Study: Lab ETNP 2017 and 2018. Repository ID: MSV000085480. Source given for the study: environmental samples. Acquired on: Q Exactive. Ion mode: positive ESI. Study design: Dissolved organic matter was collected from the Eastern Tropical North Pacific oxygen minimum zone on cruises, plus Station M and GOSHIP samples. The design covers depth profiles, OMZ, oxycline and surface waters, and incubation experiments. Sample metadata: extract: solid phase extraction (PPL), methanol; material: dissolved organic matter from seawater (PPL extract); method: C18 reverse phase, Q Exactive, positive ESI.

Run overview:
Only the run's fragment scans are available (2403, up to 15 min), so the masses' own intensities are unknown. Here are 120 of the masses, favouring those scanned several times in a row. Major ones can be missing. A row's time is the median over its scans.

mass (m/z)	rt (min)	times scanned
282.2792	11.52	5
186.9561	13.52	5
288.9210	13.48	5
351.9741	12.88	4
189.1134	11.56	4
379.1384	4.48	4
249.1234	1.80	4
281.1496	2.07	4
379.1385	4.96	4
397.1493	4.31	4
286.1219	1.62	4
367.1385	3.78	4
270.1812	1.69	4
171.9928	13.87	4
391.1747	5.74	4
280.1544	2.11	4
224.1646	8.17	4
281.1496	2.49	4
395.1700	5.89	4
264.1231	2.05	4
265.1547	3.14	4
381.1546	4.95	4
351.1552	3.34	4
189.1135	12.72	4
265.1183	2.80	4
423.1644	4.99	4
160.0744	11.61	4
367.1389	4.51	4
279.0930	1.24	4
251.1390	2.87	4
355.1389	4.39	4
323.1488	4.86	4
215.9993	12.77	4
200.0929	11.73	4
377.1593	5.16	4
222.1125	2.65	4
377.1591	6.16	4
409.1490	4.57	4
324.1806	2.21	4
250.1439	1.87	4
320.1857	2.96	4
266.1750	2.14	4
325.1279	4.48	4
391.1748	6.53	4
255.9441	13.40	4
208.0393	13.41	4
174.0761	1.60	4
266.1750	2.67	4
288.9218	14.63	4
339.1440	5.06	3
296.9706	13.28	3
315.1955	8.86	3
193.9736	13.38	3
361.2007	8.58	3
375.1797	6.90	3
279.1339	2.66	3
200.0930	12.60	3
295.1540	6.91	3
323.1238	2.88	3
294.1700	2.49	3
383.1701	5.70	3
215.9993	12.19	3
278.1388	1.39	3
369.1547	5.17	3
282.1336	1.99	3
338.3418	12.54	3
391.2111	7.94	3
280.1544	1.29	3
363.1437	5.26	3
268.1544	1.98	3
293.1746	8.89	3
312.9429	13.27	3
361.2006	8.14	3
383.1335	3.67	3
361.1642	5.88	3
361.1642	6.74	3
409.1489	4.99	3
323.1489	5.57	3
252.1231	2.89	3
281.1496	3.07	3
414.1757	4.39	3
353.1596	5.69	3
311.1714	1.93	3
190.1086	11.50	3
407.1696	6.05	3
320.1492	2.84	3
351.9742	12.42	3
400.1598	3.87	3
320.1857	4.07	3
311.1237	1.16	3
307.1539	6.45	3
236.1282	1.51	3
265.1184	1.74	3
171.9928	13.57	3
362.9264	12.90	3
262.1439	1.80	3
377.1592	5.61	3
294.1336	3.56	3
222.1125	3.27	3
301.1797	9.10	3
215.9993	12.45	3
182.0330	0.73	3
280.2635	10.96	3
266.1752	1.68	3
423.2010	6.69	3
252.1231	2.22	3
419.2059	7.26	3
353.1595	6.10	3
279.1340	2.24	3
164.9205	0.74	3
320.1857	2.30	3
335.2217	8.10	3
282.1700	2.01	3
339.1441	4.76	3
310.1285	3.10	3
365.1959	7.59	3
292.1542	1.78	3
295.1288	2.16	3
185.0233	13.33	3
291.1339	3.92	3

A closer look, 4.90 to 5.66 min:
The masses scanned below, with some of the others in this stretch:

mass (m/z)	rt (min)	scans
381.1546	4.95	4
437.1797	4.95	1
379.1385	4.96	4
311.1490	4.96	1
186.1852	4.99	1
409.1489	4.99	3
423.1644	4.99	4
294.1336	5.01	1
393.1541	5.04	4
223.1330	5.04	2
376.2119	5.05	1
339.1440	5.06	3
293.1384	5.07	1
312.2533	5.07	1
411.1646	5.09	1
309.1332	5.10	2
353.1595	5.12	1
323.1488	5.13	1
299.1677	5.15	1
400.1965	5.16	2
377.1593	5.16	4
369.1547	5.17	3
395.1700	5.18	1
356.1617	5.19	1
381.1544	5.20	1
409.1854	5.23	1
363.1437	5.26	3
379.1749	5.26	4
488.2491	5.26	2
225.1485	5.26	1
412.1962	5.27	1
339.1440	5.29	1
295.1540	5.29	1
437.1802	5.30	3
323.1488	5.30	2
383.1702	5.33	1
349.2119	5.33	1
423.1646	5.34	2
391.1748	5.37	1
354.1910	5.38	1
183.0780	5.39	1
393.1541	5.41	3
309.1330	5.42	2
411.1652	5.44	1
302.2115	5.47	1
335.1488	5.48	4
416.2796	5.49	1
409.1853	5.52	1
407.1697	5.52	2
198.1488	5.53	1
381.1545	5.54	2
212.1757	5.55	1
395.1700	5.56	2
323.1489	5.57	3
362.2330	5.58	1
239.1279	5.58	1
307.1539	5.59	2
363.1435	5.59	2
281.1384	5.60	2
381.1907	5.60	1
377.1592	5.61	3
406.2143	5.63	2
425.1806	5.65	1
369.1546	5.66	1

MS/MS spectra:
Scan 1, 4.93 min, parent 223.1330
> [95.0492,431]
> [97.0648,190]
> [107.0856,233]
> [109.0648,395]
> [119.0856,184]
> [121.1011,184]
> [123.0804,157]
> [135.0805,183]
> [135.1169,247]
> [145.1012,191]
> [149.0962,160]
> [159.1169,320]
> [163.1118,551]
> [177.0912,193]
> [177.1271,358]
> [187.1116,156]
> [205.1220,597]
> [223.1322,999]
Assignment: Ion formula C13H19O3+; adduct and structure open.

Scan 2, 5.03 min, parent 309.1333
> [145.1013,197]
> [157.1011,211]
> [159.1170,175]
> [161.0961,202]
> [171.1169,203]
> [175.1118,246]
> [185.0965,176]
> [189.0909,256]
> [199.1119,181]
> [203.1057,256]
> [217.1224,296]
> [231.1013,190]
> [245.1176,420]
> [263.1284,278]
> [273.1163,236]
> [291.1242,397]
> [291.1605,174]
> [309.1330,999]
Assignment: C16H21O6+; most likely C16H20O6 as [M+H]+. No structure assigned.

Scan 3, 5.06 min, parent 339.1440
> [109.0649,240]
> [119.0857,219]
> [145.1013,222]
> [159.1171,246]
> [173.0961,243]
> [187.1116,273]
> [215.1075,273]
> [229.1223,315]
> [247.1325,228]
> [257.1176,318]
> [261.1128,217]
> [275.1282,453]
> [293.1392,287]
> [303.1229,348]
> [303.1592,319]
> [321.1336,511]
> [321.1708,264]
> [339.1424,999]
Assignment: C17H23O7+; most likely C17H22O7 as [M+H]+. No structure assigned.

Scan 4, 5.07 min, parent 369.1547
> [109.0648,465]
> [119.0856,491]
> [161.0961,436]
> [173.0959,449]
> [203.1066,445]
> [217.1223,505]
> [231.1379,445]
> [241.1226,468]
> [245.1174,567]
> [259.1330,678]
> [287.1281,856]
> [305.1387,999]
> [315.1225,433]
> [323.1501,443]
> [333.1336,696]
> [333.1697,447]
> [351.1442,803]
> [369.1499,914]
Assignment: C18H25O8+; most likely C18H24O8 as [M+H]+. No structure assigned.

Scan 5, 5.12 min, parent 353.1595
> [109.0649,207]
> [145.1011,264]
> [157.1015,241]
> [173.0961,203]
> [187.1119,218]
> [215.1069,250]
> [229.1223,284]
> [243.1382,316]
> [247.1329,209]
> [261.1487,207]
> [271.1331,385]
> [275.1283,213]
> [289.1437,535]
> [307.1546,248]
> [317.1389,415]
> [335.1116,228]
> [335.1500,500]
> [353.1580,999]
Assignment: C18H25O7+; most likely C18H24O7 as [M+H]+. No structure assigned.
Possible structures for C18H24O7 [M+H]+ (probability): CC1C(=O)OC2CC34C5CC(C(C)(C)C)C3C(O)OC4(C(=O)O5)C21O (8%); CC(O)C1OC(=O)CC2C1CC1OC(=O)C3(C)C(O)C4OC4C2(C)C13 (in silico) (5%); none of these (87%)

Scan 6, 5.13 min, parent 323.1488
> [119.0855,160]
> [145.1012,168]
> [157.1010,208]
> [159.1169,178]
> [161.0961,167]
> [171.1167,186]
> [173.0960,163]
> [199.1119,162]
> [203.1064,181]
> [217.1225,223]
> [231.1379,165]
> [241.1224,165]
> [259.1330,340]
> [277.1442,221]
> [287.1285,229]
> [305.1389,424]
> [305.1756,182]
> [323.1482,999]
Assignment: Ion formula C17H23O6+; adduct and structure open.

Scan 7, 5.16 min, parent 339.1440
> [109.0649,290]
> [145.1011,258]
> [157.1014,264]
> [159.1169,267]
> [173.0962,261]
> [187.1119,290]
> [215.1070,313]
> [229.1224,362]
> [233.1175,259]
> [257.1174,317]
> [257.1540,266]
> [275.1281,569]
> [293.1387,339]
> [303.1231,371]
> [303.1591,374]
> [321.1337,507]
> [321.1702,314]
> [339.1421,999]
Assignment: C17H23O7+; most likely C17H22O7 as [M+H]+. No structure assigned.

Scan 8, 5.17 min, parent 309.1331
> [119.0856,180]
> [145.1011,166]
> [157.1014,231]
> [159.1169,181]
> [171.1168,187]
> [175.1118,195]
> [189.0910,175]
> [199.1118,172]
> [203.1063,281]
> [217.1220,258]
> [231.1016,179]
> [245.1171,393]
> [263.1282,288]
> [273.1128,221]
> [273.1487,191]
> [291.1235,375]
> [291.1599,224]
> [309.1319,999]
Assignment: C16H21O6+; most likely C16H20O6 as [M+H]+. No structure assigned.

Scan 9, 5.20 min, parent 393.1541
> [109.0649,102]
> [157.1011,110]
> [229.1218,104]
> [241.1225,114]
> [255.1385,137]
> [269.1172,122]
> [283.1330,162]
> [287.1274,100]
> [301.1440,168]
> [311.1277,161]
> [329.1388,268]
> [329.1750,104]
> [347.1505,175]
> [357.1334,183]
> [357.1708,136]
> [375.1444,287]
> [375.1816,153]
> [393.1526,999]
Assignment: Ion formula C20H25O8+; adduct and structure open.

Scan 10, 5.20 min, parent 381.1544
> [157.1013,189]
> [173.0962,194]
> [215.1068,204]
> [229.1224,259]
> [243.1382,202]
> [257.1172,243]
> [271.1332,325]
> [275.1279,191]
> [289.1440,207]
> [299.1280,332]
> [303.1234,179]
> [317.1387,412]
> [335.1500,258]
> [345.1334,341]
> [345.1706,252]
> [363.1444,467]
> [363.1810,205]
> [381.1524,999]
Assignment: C19H25O8+; most likely C19H24O8 as [M+H]+. No structure assigned.

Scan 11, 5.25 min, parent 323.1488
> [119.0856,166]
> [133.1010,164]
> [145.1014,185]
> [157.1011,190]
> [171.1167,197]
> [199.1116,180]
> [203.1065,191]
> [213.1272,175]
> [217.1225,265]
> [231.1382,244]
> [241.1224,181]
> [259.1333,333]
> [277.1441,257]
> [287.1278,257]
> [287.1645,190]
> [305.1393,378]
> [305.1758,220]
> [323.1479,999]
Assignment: Ion formula C17H23O6+; adduct and structure open.

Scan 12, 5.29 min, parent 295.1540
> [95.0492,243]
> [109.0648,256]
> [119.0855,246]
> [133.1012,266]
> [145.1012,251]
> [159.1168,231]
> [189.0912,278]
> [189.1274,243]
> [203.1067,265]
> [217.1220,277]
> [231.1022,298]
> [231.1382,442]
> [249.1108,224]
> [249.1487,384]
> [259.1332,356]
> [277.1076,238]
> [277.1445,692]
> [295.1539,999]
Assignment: Level 3: related to the [M+H]+ ion of Damsin, C=C1C(=O)OC2C1CCC(C)C1CCC(=O)C12C, with +CH2O2 (+46.0055 Da). (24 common, 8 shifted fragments) That gives C16H22O5 ([M+H]+). The link is tentative.

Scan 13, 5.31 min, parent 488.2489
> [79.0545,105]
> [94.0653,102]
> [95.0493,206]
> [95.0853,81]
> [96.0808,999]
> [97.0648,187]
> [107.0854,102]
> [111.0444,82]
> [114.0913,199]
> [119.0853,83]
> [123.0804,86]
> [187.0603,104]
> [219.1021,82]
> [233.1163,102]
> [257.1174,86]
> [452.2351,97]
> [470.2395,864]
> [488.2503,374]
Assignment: Ion formula C23H38NO10+; adduct and structure open.

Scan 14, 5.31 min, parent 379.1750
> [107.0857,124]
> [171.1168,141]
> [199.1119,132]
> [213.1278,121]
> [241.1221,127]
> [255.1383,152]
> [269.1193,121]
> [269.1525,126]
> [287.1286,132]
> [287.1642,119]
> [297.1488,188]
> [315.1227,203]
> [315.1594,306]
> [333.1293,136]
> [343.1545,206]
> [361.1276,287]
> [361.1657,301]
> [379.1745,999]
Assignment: C20H27O7+; most likely C20H26O7 as [M+H]+. No structure assigned.

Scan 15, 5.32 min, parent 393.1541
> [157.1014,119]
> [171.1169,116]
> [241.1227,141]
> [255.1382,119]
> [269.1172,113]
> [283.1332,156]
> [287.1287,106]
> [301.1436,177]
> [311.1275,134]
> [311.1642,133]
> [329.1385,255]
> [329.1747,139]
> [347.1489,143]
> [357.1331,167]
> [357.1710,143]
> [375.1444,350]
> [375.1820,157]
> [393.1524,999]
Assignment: C20H25O8+; most likely C20H24O8 as [M+H]+. No structure assigned.
Possible structures for C20H24O8 [M+H]+ (probability): CC1C(=O)OC2CC34C5CC(C(C)(C)C)C36CC(=O)OC6OC4(C(=O)O5)C21O (8%); CC1C(C)C23C(OC(=O)C2O)OC24C(=O)OC1C32C(C)C1OC(=O)C(C)C14C (5%); CC1C(=O)OC2C1C13OC4OC(=O)CC45C(C(C)(C)C)CC(OC1=O)C35C2O (4%); CC1=CC(=O)C(O)C2(C)C1CC1OC(=O)C(C)C(CC(=O)O)C13COC(=O)C23 (3%); none of these (80%)

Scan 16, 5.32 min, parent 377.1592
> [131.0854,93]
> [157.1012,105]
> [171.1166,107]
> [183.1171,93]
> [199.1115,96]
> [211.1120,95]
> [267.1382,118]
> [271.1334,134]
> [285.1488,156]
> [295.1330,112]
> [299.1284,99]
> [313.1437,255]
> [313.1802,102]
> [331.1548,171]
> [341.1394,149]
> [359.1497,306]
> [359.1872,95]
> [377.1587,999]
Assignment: Ion formula C20H25O7+; adduct and structure open.

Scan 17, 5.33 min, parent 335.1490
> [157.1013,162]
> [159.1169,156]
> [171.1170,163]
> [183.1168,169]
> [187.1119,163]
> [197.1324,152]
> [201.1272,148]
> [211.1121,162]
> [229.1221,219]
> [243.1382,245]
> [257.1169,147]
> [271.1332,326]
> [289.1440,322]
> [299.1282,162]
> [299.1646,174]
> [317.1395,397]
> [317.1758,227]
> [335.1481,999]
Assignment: Ion formula C18H23O6+; adduct and structure open.

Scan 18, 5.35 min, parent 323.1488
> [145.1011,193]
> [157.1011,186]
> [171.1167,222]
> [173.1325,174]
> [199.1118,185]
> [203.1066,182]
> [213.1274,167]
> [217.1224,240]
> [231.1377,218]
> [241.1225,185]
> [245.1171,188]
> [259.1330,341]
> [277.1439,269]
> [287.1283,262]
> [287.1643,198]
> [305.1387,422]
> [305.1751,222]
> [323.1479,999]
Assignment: C17H23O6+; most likely C17H22O6 as [M+H]+. No structure assigned.
Possible structures for C17H22O6 [M+H]+ (probability): CC1CCC23C4C(=O)OC2(OC2OC(=O)C4C2(C)C3(C)C)C1O (6%); Cochliospicin A, CCC1(C)C(=O)C2=C(C(=O)C13CC(O)C(=O)O3)C(C)C(C)OC2 (6%); none of these (88%)

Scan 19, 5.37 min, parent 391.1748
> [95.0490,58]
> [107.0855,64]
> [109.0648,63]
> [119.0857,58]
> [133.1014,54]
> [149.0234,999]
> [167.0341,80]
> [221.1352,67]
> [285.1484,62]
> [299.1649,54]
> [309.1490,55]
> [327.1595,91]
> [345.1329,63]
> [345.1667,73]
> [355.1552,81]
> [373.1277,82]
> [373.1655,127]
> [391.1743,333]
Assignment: Ion formula C21H27O7+; adduct and structure open.

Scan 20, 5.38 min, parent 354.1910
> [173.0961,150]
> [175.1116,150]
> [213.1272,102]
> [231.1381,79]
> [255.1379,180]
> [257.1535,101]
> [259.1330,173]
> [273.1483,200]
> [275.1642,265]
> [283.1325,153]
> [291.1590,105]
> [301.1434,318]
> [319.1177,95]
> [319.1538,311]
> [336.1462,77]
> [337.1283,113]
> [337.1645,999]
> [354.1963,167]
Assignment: Ion formula C18H28NO6+; adduct and structure open.

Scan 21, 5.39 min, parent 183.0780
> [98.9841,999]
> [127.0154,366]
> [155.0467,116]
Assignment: Triethyl phosphate, CCOP(=O)(OCC)OCC; C6H15O4P, [M+H]+. No standard was run. Likely class: Organic phosphoric acids and derivatives.
Possible structures for C6H15O4P [M+H]+ (probability): Triethyl phosphate, CCOP(=O)(OCC)OCC (98%); none of these (2%)

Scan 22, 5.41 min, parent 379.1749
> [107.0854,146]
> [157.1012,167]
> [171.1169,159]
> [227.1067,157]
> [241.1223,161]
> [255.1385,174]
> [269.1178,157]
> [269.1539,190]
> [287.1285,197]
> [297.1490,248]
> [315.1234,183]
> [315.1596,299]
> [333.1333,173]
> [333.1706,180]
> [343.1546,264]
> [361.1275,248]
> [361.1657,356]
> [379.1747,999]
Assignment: C20H27O7+; most likely C20H26O7 as [M+H]+. No structure assigned.

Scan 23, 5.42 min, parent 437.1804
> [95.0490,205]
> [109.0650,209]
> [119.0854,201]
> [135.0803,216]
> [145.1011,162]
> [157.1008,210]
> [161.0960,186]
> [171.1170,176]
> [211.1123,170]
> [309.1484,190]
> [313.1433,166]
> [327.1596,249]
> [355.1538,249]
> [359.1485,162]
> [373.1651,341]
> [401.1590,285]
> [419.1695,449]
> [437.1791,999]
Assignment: C22H29O9+; most likely C22H28O9 as [M+H]+. No structure assigned. Likely class: Prenol lipids.

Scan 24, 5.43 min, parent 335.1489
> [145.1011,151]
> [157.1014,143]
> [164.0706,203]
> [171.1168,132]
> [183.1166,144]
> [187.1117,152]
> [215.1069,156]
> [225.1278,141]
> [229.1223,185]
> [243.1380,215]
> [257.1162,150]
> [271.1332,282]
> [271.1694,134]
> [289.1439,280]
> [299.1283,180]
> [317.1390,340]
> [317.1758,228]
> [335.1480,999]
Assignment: C18H23O6+; most likely C18H22O6 as [M+H]+. No structure assigned.

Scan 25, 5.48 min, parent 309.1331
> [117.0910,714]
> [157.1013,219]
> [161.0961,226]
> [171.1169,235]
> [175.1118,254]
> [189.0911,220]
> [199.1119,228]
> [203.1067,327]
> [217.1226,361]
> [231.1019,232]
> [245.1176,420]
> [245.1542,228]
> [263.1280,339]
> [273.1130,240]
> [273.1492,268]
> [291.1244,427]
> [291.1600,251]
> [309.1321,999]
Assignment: C16H21O6+; most likely C16H20O6 as [M+H]+. No structure assigned.

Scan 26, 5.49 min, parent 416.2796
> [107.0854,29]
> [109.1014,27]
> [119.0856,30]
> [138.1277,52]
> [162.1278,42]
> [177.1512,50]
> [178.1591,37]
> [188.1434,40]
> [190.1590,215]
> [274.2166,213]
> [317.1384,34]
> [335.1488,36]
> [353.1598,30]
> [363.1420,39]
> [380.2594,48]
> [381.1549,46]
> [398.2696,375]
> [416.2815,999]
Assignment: C25H38NO4+; most likely C25H37NO4 as [M+H]+. No structure assigned.
Possible structures for C25H37NO4 [M+H]+ (probability): Phomacin C, CC1=CC2C=C(C)C(C)C3C(CC(C)C)NC(=O)C23C(=O)C=CC(O)CC(CO)C1 (9%); Cytochrysin B, CC1=CC2C=C(C)C(C)C3C(CC(C)C)NC(=O)C23OC(=O)C=CC(O)CC(C)C1 (4%); none of these (87%)

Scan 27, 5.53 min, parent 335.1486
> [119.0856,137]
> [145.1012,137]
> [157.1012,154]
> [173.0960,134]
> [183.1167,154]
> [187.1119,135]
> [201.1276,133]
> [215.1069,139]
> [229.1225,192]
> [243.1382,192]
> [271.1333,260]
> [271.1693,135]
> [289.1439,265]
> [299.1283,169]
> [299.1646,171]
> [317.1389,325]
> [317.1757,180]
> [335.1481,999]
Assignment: Ion formula C18H23O6+; adduct and structure open.

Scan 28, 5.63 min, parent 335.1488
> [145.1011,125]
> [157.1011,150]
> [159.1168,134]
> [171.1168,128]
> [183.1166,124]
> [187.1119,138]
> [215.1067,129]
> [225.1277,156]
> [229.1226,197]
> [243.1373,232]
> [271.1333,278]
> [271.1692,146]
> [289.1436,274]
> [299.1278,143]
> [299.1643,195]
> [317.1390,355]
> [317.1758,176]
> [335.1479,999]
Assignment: Ion formula C18H23O6+; adduct and structure open.

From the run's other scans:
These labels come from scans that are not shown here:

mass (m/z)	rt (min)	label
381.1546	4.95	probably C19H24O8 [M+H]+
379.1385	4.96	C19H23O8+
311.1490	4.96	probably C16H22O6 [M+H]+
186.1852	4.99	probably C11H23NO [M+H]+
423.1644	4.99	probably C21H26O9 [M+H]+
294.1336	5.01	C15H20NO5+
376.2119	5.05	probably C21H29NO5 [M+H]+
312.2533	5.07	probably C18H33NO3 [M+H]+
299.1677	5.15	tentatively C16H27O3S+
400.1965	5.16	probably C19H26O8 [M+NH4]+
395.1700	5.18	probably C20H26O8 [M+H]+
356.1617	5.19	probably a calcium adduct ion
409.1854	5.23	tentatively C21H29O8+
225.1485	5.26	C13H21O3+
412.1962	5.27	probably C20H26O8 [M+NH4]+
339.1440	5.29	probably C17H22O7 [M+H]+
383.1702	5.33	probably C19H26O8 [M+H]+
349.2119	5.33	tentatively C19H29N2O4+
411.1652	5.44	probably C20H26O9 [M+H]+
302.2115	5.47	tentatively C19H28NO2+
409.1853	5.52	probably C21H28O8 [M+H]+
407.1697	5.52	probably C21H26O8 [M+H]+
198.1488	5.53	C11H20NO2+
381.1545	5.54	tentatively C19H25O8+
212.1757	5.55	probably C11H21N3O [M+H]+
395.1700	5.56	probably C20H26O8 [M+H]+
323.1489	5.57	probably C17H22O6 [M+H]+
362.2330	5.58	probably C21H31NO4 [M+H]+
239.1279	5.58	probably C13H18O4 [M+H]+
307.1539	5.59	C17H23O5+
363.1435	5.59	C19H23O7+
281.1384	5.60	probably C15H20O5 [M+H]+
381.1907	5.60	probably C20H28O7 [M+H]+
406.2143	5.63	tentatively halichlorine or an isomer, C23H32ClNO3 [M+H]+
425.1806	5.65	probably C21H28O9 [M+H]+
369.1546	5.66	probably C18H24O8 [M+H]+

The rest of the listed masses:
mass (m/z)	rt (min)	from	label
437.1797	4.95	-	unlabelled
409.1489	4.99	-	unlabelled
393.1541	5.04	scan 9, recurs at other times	C20H25O8+ (perhaps background, or a peak's tail)
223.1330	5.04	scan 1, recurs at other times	C13H19O3+ (perhaps background, or a peak's tail)
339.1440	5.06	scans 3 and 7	probably C17H22O7 [M+H]+
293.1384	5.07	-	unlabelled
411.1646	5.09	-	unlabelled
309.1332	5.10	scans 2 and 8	probably C16H20O6 [M+H]+
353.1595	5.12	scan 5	probably C18H24O7 [M+H]+
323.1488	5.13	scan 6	C17H23O6+
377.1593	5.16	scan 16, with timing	probably [M+H-H2O]+ of the molecule that gives 395.1700 (C20H26O8)
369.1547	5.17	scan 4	probably C18H24O8 [M+H]+
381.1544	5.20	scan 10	probably C19H24O8 [M+H]+
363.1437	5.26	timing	probably [M+H-H2O]+ of the molecule that gives 381.1544 (C19H24O8)
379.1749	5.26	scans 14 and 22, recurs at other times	probably C20H26O7 [M+H]+ (perhaps background, or a peak's tail)
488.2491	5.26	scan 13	C23H38NO10+
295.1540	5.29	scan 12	probably C16H22O5 [M+H]+
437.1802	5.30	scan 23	probably C22H28O9 [M+H]+
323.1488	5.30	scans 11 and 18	probably C17H22O6 [M+H]+
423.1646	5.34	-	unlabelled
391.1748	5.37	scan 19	C21H27O7+
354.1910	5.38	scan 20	C18H28NO6+
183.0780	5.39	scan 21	Triethyl phosphate, C6H15O4P [M+H]+, usually a lab contaminant
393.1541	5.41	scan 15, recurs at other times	probably C20H24O8 [M+H]+ (perhaps background, or a peak's tail)
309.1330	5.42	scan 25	probably C16H20O6 [M+H]+
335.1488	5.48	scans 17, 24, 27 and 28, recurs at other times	probably C18H22O6 [M+H]+ (perhaps background, or a peak's tail)
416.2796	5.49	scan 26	probably C25H37NO4 [M+H]+
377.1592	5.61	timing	probably [M+H-H2O]+ of the molecule that gives 395.1700 (C20H26O8)

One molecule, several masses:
- At 5.18 min, 2 masses probably come from one molecule, C20H26O8: 395.1700 [M+H]+ and 377.1593 [M+H-H2O]+.
- At 5.20 min, 2 masses probably come from one molecule, C19H24O8: 381.1544 [M+H]+ and 363.1437 [M+H-H2O]+.
- At 5.56 min, 2 masses probably come from one molecule, C20H26O8: 395.1700 [M+H]+ and 377.1592 [M+H-H2O]+.